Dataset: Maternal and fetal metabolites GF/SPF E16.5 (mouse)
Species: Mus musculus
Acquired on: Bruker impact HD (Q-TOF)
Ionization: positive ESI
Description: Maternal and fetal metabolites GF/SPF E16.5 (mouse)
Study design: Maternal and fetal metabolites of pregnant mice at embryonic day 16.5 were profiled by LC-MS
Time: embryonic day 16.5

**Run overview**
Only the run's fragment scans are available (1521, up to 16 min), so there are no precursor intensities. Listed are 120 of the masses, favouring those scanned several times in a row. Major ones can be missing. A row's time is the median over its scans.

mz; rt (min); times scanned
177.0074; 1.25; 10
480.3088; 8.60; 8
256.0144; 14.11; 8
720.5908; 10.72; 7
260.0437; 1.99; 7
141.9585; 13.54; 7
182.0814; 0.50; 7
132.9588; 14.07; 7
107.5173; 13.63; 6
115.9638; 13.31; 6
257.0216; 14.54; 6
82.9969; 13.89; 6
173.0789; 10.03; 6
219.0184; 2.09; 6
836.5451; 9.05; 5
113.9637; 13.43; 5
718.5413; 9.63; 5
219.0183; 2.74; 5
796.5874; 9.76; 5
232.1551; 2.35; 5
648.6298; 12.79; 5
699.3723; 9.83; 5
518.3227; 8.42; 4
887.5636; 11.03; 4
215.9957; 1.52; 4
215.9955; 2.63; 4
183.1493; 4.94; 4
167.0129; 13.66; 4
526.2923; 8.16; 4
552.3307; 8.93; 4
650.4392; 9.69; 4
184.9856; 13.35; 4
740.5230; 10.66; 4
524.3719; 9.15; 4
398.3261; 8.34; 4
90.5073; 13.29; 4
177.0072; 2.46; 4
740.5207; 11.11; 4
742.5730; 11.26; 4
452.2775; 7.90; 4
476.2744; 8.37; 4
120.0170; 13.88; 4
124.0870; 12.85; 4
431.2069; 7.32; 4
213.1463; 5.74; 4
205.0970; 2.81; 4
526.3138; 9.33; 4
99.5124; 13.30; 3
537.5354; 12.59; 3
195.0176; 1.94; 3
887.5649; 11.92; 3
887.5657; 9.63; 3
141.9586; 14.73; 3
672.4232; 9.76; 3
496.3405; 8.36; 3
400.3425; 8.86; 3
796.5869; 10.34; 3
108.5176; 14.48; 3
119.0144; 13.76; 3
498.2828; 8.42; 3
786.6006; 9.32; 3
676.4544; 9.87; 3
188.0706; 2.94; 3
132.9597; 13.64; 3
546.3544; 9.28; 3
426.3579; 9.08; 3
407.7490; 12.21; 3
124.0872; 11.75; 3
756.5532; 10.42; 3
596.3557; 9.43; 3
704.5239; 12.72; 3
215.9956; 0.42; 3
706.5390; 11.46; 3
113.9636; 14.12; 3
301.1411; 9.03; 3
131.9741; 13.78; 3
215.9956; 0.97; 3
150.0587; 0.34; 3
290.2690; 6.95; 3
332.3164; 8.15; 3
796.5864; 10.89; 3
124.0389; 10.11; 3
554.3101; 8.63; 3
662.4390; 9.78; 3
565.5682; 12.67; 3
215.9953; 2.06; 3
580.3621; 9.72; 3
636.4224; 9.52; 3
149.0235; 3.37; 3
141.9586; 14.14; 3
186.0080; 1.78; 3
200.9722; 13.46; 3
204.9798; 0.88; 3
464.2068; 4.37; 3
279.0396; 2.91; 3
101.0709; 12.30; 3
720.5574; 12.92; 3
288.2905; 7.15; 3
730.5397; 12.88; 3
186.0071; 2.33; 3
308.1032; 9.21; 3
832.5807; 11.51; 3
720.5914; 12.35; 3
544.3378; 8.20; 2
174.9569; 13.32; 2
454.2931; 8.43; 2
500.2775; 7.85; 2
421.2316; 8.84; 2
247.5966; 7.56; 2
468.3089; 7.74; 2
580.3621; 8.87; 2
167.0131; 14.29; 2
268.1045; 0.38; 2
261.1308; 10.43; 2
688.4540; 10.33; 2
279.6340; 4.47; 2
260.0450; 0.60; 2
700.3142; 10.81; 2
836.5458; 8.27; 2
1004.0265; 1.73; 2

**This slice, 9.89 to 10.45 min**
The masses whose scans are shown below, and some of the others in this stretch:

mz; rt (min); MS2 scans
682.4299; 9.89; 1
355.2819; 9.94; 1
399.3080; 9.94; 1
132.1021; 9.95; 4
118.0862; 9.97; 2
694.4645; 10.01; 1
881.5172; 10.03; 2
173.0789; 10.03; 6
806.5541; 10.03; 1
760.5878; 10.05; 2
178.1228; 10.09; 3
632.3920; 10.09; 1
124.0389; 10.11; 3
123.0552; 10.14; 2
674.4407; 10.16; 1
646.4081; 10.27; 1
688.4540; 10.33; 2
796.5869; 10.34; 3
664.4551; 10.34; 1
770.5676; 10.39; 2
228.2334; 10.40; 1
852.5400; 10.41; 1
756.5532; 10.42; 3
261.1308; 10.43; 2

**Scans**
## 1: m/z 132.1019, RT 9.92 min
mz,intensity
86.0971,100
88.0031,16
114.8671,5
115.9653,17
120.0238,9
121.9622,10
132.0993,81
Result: Mass differences fit CH2O2 to 86.0971. Tentative formulas, best first: C6H14NO2+ 0.49.

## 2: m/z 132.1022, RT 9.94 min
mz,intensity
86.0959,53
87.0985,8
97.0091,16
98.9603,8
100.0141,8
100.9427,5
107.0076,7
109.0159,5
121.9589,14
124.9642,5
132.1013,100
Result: Ion formula C6H14NO2+; adduct and structure open. This scan alone may not settle the call.

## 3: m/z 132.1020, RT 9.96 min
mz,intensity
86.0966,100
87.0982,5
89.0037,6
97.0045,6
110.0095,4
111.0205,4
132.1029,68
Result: Tentatively Leucine, CC(C)CC(N)C(=O)O or a related isomer (C6H13NO2, [M+H]+). (p = 0.54). Likely class: Carboxylic acids and derivatives.
Peaks:
  86.0966 C5H12N+ (CH2O2 lost)
  132.1029 C6H14NO2+ (precursor)

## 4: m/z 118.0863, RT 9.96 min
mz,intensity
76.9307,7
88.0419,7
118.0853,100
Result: Ion formula probably C5H12NO2+. This scan alone may not settle the call.

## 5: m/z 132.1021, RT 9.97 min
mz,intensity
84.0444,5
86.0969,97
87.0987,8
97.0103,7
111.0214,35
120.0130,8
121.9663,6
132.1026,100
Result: Tentatively Leucine, CC(C)CC(N)C(=O)O or a related isomer (C6H13NO2, [M+H]+). (p = 0.67). Likely class: Carboxylic acids and derivatives. This scan alone may not settle the call.
Peaks:
  84.0444 C4H6NO+
  86.0969 C5H12N+ (CH2O2 lost)
  132.1026 C6H14NO2+ (precursor)

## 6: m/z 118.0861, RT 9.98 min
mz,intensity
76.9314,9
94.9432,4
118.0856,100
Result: Ion formula probably C5H12NO2+. This scan alone may not settle the call.

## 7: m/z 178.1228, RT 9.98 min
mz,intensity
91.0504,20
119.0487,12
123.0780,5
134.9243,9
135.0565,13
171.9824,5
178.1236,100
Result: Ion formula probably C11H16NO+.

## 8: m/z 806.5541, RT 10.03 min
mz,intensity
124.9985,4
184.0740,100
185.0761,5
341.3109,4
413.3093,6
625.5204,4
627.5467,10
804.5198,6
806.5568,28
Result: Ion formula probably C42H81NO11P+. (p = 0.62). Likely class: Glycerophospholipids.
Peaks:
  184.0740 C5H15NO4P+
  806.5568 C42H81NO11P+ (precursor)

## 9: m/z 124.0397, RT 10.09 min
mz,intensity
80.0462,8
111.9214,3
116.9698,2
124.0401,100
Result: Ion formula C6H6NO2+; adduct and structure open. This scan alone may not settle the call.

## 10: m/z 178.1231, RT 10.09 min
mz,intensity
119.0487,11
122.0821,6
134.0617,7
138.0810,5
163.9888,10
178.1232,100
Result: Ion formula C11H16NO+; adduct and structure open. This scan alone may not settle the call.

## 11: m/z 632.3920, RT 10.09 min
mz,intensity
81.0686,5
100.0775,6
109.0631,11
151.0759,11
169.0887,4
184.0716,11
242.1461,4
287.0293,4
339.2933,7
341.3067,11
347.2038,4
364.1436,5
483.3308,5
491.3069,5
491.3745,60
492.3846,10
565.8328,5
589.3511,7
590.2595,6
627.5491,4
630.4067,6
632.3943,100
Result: Mass differences fit C2H8NO4P to 491.3745.

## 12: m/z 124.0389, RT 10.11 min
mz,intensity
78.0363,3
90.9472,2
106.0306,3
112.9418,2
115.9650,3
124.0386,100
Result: Ion formula probably C6H6NO2+. This scan alone may not settle the call.

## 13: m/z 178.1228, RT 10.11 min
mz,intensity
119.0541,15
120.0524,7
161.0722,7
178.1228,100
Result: Ion formula probably C11H16NO+.

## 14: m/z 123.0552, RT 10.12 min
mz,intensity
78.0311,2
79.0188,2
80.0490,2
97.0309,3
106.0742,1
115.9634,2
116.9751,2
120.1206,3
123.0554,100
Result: Ion formula probably C6H7N2O+.

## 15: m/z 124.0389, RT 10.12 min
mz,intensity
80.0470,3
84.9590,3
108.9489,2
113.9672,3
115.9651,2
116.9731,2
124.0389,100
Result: Ion formula C6H6NO2+; adduct and structure open. This scan alone may not settle the call.

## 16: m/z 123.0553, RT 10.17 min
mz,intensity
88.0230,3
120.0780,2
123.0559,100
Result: Ion formula C6H7N2O+; adduct and structure open. This scan alone may not settle the call.

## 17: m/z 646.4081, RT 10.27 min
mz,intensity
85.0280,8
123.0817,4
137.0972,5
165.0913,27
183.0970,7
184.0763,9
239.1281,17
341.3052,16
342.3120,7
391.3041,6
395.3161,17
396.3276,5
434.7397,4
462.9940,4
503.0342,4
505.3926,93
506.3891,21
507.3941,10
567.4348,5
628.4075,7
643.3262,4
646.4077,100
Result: Ion formula C33H61NO9P+; adduct and structure open. (p = 0.93). Likely class: Glycerophospholipids.
Peaks:
  85.0280 C4H5O2+
  123.0817 C8H11O+
  137.0972 C9H13O+
  165.0913 C10H13O2+
  184.0763 C12H10NO+
  239.1281 C13H19O4+
  341.3052 C21H41O3+
  395.3161 C24H43O4+
  506.3891 C31H55O3P+•
  646.4077 C33H61NO9P+ (precursor)

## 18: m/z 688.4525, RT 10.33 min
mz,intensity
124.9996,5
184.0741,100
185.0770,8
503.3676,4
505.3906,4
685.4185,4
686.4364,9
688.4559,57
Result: Ion formula probably C36H67NO9P+. This scan alone may not settle the call. (p = 0.78).
Peaks:
  124.9996 C2H6O4P+
  184.0741 C5H15NO4P+
  505.3906 C31H53O5+ (C5H14NO4P lost)
  688.4559 C36H67NO9P+ (precursor)

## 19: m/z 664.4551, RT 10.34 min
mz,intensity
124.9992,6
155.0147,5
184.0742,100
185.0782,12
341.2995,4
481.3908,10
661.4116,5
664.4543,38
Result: Likely formula C34H66NO9P ([M+H]+, ion C34H67NO9P+). (p = 0.77). Likely class: Glycerophospholipids.
Peaks:
  124.9992 C2H6O4P+
  184.0742 C5H15NO4P+
  481.3908 C29H53O5+ (C5H14NO4P lost)
  664.4543 C34H67NO9P+ (precursor)

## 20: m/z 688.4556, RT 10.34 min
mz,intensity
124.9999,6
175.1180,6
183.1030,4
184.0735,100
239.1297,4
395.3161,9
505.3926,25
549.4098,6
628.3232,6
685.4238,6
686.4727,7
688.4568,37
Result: Ion formula probably C36H67NO9P+. (p = 0.79). Likely class: Glycerophospholipids.
Peaks:
  124.9999 C2H6O4P+
  183.1030 C10H15O3+
  184.0735 C5H15NO4P+
  395.3161 C24H43O4+
  505.3926 C34H51NO2+•
  549.4098 C33H58O4P+ (C3H9NO5 lost)
  688.4568 C36H67NO9P+ (precursor)

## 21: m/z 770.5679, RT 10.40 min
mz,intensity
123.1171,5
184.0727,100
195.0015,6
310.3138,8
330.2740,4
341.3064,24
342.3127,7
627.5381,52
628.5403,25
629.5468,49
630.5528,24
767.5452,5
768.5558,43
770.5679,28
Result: Ion formula C43H81NO8P+; adduct and structure open. (p = 0.91). Likely class: Glycerophospholipids. This scan alone may not settle the call.
Peaks:
  123.1171 C9H15+
  341.3064 C21H41O3+
  627.5381 C41H71O4+
  770.5679 C43H81NO8P+ (precursor)

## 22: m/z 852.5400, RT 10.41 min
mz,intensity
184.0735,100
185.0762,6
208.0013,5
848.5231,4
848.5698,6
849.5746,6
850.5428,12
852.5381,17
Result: Ion formula probably C46H79NO11P+. (p = 0.68). Likely class: Glycerophospholipids.
Peaks:
  184.0735 C5H15NO4P+
  208.0013 C5H7NO6P+
  852.5381 C46H79NO11P+ (precursor)

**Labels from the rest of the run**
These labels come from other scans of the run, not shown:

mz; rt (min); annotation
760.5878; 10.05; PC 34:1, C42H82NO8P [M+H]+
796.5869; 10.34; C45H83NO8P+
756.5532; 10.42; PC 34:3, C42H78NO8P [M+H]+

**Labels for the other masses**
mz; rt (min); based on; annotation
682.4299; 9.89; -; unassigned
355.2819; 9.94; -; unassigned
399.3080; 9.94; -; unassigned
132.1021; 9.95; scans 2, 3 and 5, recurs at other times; tentatively Leucine or an isomer, C6H13NO2 [M+H]+ (perhaps background, or a peak's tail)
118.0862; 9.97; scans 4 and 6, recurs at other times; tentatively C5H12NO2+ (perhaps background, or a peak's tail)
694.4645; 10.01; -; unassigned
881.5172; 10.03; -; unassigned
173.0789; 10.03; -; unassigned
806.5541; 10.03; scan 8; tentatively C42H81NO11P+
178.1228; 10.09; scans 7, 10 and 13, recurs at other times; tentatively C11H16NO+ (perhaps background, or a peak's tail)
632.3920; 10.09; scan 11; unassigned
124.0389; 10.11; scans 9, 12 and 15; probably C6H6NO2+
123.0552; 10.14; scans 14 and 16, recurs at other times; tentatively C6H7N2O+ (perhaps background, or a peak's tail)
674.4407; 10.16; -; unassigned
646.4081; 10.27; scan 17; C33H61NO9P+
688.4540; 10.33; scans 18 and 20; tentatively C36H67NO9P+
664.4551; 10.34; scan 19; probably C34H66NO9P [M+H]+
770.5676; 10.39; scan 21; probably C43H81NO8P+
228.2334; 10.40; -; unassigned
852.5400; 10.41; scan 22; tentatively C46H79NO11P+
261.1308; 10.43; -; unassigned